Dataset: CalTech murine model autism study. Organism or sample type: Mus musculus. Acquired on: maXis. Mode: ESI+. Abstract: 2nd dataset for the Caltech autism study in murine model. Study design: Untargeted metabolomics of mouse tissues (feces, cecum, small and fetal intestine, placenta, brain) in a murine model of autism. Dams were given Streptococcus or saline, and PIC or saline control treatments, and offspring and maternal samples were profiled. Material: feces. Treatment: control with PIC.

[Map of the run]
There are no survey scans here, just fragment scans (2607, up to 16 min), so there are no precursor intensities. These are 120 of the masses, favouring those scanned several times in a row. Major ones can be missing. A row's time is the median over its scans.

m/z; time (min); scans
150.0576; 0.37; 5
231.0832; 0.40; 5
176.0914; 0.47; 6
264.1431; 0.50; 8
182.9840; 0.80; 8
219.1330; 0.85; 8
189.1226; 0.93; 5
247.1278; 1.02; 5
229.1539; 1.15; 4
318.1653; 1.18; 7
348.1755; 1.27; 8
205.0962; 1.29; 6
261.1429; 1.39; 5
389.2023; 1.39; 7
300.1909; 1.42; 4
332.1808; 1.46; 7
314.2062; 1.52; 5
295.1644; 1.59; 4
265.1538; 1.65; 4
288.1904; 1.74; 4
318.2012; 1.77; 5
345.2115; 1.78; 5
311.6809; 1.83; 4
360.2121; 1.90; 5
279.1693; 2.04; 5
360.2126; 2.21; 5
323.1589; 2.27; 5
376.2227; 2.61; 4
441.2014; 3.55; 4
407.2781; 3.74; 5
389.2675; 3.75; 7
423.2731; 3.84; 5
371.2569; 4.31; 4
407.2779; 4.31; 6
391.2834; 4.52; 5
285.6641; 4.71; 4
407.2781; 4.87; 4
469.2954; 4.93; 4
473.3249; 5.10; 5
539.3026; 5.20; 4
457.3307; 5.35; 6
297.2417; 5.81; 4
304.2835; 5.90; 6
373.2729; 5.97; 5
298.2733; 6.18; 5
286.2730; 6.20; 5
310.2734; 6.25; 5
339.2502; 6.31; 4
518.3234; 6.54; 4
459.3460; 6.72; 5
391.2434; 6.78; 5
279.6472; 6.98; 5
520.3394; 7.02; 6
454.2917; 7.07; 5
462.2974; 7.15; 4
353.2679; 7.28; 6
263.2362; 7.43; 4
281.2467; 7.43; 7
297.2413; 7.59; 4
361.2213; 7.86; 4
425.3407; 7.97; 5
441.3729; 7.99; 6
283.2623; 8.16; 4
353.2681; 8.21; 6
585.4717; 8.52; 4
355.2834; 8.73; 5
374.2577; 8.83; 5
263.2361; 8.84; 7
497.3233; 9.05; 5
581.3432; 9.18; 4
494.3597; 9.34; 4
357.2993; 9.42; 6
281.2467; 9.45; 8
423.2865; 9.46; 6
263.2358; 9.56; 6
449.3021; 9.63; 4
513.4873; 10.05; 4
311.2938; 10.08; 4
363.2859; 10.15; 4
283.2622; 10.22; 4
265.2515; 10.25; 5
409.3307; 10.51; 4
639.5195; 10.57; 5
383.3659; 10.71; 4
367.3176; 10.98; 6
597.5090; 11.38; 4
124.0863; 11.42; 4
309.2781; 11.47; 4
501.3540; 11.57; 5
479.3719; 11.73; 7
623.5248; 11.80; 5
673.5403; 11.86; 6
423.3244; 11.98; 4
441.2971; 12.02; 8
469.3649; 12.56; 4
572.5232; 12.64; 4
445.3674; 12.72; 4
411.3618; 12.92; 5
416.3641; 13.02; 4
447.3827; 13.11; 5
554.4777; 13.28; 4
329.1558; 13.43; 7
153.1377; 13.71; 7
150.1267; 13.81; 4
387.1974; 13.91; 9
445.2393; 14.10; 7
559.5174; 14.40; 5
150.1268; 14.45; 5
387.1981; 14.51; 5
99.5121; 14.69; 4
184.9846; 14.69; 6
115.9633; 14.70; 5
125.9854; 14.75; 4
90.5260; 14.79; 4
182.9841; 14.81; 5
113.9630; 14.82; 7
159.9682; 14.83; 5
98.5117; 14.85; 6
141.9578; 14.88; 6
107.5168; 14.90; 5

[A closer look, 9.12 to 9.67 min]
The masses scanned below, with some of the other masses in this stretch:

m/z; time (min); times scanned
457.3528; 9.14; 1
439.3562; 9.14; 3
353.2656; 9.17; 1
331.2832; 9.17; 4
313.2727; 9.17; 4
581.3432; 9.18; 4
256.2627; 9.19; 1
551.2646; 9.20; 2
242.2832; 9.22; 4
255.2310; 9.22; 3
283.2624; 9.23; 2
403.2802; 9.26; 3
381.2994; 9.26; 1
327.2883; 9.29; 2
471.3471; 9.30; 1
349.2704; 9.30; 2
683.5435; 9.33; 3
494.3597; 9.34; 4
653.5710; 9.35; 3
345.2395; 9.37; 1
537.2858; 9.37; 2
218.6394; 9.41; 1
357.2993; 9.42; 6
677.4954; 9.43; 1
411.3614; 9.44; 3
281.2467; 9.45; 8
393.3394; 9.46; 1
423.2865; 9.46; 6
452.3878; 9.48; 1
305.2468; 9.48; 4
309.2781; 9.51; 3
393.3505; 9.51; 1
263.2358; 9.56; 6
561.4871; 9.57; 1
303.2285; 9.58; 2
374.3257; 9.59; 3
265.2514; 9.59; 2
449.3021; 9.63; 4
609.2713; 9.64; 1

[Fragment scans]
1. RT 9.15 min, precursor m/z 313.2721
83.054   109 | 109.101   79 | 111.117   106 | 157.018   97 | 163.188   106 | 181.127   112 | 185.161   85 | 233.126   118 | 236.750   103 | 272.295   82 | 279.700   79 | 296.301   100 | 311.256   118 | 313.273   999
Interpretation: Tentative composition C19H37O3+.

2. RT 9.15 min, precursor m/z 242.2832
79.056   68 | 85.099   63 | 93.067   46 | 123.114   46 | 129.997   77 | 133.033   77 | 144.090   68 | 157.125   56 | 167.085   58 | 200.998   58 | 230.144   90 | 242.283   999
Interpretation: Tentative composition C16H36N+.

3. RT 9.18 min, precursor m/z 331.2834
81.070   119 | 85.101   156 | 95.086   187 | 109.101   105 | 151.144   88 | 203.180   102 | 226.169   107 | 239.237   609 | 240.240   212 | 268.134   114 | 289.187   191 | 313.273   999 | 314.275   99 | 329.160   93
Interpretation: A weak lead: MG 16:0, C19H38O4, [M+H]+. Estimated probability 0.58.
Peak formulas, by exact mass: 81.070: C6H9+; 85.101: C6H13+; 109.101: C8H13+; 239.237: C16H31O+ loss of C3H8O3; 313.273: C19H37O3+ loss of H2O

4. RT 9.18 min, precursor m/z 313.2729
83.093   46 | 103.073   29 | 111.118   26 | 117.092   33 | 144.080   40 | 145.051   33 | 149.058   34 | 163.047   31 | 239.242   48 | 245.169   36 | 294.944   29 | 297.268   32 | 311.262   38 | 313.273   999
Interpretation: Tentative composition C19H37O3+. A better scan would help confirm this.

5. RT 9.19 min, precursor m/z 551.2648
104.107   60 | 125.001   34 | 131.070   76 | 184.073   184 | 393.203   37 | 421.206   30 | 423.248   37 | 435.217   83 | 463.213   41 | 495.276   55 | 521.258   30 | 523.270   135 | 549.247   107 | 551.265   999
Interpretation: Mass differences fit CO to 523.270. By mass alone: 131.070 C6H11O3+, 104.107 C5H14NO+.

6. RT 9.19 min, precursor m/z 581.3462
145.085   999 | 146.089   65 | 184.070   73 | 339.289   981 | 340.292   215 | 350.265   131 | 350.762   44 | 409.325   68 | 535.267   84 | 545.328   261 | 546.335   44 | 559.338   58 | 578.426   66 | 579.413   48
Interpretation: Ion C28H54O10P+, likely [M+H]+ of C28H53O10P; structure open. Estimated probability 0.79. Class: Glycerophospholipids.
Peak formulas, by exact mass: 145.085: C7H13O3+; 339.289: C21H39O3+

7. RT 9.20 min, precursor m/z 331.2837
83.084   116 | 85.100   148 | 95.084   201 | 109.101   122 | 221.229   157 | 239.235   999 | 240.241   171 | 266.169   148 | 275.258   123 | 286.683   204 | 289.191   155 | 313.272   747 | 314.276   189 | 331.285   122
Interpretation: Composition C19H39O4+; not identified further.

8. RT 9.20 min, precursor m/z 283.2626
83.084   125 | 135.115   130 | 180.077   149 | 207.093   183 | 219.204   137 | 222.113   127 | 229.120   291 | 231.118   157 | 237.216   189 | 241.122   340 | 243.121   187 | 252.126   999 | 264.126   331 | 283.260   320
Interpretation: Tentative composition C18H35O2+. A better scan would help confirm this. Some main peaks are unassigned, so the spectrum may be mixed.

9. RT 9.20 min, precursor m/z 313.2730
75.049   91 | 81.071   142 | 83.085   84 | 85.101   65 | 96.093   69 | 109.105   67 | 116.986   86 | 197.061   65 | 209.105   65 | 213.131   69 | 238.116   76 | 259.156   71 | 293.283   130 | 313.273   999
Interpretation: Tentative composition C19H37O3+. A better scan would help confirm this.

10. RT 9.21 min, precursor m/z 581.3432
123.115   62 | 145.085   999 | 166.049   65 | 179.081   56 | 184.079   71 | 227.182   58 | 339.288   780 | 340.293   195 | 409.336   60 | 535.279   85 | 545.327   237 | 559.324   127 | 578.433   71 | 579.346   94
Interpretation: Tentative composition C28H54O10P+.
Peak formulas, by exact mass: 123.115: C9H15+; 145.085: C7H13O3+; 339.288: C21H39O3+

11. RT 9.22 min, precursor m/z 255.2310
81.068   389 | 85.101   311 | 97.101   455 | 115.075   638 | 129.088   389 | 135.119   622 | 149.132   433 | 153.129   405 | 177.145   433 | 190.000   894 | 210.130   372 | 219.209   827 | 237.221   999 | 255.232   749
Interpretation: Composition C16H31O2+; not identified further.

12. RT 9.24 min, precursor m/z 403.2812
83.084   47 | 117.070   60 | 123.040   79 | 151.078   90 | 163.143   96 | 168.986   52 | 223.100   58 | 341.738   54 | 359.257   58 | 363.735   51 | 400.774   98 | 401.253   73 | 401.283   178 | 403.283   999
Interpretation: By mass alone: 163.143 C7H19N2O2+, 117.070 C9H9+.

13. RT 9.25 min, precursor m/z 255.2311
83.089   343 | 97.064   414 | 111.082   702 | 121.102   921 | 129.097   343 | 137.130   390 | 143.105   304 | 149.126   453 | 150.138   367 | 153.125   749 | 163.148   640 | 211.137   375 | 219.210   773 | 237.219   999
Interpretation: Composition C16H31O2+; not identified further.

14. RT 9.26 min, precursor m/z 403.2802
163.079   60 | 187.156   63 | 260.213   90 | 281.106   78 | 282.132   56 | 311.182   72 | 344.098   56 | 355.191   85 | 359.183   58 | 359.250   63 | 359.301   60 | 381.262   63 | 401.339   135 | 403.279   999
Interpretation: Tentative composition C23H40NaO4+. This ion alone may not settle the call.

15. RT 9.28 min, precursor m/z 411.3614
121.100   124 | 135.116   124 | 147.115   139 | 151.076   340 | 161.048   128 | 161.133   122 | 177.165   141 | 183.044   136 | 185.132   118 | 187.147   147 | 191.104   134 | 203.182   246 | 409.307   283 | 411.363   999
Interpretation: By mass alone: 147.115 C11H15+, 135.116 C10H15+, 121.100 C9H13+.

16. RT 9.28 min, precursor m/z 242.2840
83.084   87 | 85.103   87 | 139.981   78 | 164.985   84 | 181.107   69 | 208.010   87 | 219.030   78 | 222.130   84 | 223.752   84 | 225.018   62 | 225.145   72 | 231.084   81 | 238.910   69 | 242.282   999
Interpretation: Tentative composition C16H36N+. A better scan would help confirm this.

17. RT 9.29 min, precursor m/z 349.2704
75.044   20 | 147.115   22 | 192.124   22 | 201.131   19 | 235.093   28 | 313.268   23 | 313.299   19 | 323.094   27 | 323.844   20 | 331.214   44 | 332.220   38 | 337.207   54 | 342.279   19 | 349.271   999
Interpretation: Composition C20H38NaO3+; not identified further. This ion alone may not settle the call.

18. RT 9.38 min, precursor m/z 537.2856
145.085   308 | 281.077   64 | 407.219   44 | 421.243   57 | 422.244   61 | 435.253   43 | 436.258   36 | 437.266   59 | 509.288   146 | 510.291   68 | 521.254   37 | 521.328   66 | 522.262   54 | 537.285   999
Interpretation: Ion C33H37N4O3+, likely [M+H]+ of C33H36N4O3; structure open. Estimated probability 0.76. Class: Tetrapyrroles and derivatives.
Peak formulas, by exact mass: 145.085: C7H13O3+; 281.077: C15H11N3O3+•; 407.219: C27H27N4+; 435.253: C29H31N4+; 509.288: C32H37N4O2+ loss of CO; 521.254: C32H33N4O3+ loss of CH4; 522.262: C32H34N4O3+•; 537.285: precursor

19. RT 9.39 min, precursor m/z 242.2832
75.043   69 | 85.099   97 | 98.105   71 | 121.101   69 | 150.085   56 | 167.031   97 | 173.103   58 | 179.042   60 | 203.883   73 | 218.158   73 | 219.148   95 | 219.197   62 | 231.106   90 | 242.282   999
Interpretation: Tentative composition C16H36N+.

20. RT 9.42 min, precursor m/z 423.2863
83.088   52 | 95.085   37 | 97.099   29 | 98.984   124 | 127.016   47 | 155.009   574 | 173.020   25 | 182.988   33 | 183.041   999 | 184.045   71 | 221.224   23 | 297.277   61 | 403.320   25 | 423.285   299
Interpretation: Tentative composition C21H44O6P+. Estimated probability 0.60.
Peak formulas, by exact mass: 98.984: H4O4P+; 127.016: C2H8O4P+; 155.009: C3H8O5P+; 183.041: C5H12O5P+; 297.277: C19H37O2+; 423.285: precursor

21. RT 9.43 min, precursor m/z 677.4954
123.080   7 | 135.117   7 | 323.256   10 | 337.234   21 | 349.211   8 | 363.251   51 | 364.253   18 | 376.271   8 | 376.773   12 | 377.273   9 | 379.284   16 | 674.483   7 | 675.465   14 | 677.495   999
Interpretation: By mass alone: 135.117 C10H15+, 123.080 C8H11O+.

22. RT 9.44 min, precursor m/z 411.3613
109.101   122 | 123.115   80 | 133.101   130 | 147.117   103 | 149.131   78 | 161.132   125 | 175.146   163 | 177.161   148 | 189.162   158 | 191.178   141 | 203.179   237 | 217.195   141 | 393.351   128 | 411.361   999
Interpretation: Ion C29H47O+, likely [M+H]+ of C29H46O; structure open. Estimated probability 0.86. Class: Prenol lipids.
Peak formulas, by exact mass: 109.101: C8H13+; 133.101: C10H13+; 147.117: C11H15+; 149.131: C11H17+; 161.132: C12H17+; 175.146: C13H19+; 189.162: C14H21+; 191.178: C14H23+; 203.179: C15H23+; 393.351: C29H45+ loss of H2O; 411.361: precursor
Structure candidates for C29H46O [M+H]+, most likely first: CC1(C)CCC2CCC3(C)C(=CCC4C5(C)CCC(=O)C(C)(C)C5CCC43C)C2C1 (0.29); CC1CCC2(C)CCC3(C)C(=CCC4C5(C)CCC(=O)C(C)C5CCC43C)C2C1C (0.03); not listed (0.68)

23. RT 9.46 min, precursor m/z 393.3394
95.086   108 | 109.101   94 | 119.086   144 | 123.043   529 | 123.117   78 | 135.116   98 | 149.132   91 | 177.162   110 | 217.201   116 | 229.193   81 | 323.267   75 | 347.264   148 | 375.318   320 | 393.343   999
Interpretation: By mass alone: 149.132 C11H17+, 135.116 C10H15+, 119.086 C9H11+, 109.101 C8H13+, 95.086 C7H11+.

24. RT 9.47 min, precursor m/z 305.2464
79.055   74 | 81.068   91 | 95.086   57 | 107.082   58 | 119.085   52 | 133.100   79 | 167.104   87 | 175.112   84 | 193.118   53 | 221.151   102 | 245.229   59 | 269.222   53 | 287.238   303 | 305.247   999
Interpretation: Composition C20H33O2+; not identified further.

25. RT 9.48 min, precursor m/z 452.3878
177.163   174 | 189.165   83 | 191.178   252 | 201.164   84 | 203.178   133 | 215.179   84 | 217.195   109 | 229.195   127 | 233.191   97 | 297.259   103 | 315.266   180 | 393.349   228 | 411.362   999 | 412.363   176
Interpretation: Formula candidates: C31H50NO+, score 0.80. If right, neutral C31H49NO, [M+H]+. Assuming C31H50NO+: assigned ions: 411.362 C29H47O+, 393.349 C29H45+, 315.266 C22H35O+, 229.195 C17H25+, 217.195 C16H25+, 215.179 C16H23+, 203.178 C15H23+, 191.178 C14H23+, 177.163 C13H21+.

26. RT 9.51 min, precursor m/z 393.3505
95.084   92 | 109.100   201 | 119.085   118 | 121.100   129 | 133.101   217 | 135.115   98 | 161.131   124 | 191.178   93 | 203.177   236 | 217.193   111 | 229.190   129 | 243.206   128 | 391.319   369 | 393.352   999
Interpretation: Appears at about the same time as scan 22, and the two masses fit one molecule, C29H46O, as [M+H]+ there and [M+H-H2O]+ here. Going by this scan only: By mass alone: 133.101 C10H13+, 121.100 C9H13+, 119.085 C9H11+.

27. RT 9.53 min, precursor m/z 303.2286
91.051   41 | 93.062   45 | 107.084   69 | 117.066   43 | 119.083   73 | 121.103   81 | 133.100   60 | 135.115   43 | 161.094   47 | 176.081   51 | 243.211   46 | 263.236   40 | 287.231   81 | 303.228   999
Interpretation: Composition C18H32NaO2+; not identified further. This ion alone may not settle the call.

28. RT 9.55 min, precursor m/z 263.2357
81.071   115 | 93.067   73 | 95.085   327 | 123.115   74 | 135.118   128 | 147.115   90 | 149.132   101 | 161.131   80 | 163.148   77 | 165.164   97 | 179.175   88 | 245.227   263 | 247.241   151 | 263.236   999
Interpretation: Composition C18H31O+; not identified further. May be an in-source fragment.

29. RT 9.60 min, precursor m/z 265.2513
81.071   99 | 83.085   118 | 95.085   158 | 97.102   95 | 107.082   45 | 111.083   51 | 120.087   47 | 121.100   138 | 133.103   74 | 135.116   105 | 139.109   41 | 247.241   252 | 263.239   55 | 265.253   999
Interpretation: Mass differences fit H2O to 247.241. By mass alone: 135.116 C10H15+, 95.085 C7H11+, 83.085 C6H11+.

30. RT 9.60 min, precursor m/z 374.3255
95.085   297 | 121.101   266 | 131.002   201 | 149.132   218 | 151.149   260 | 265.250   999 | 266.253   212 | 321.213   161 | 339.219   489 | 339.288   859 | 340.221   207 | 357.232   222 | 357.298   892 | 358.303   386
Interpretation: Likely the lipid MG 18:1 (C21H40O4, [M+NH4]+). Estimated probability 0.88.
Peak formulas, by exact mass: 95.085: C7H11+; 121.101: C9H13+; 149.132: C11H17+; 265.250: C18H33O+; 339.288: C21H39O3+ loss of H2O + NH3; 357.298: C21H41O4+ loss of NH3

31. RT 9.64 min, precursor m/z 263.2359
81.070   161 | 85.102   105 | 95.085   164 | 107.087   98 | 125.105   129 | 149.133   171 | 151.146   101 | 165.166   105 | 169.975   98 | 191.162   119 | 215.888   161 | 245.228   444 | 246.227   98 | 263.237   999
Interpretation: Composition C18H31O+; not identified further.

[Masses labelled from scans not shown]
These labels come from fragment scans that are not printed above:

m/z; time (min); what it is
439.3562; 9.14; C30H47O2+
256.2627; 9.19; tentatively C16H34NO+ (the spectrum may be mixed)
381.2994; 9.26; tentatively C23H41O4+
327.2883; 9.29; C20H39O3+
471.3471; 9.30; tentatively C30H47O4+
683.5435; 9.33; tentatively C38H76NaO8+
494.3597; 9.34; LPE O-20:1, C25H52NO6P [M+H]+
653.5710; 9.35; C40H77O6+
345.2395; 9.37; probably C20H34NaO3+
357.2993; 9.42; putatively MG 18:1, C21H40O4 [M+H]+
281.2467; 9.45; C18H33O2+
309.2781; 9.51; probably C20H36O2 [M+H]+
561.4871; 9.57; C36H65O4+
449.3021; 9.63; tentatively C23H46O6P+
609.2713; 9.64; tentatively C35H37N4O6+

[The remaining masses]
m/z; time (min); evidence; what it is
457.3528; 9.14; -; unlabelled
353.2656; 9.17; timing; probably [M+Na]+ of the molecule that gives 331.2832 (tentatively MG 16:0)
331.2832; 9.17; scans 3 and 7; tentatively MG 16:0, C19H38O4 [M+H]+
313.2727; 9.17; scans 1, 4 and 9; tentatively C19H37O3+
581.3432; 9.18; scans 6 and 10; probably C28H53O10P [M+H]+
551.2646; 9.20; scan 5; unlabelled
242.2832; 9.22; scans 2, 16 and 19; tentatively C16H36N+
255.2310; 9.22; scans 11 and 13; probably C16H31O2+
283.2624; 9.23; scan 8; tentatively C18H35O2+ (the spectrum may be mixed)
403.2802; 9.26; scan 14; tentatively C23H40NaO4+
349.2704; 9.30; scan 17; probably C20H38NaO3+
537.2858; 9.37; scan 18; probably C33H36N4O3 [M+H]+
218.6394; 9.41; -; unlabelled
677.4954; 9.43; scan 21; unlabelled
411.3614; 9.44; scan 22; probably C29H46O [M+H]+
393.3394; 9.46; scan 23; unlabelled
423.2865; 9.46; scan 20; tentatively C21H44O6P+
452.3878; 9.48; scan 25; unlabelled
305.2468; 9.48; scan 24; probably C20H33O2+
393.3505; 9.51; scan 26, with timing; probably [M+H-H2O]+ of the molecule that gives 411.3614 (C29H46O)
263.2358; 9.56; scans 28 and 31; probably C18H31O+
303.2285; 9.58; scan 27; probably C18H32NaO2+
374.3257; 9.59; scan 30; likely MG 18:1, C21H40O4 [M+NH4]+
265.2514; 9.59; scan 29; unlabelled

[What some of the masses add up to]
- At 9.17 min, 2 masses probably come from one molecule, tentatively MG 16:0 (C19H38O4): 331.2832 [M+H]+ and 353.2656 [M+Na]+.
- At 9.44 min, 2 masses probably come from one molecule, C29H46O: 411.3614 [M+H]+ and 393.3505 [M+H-H2O]+.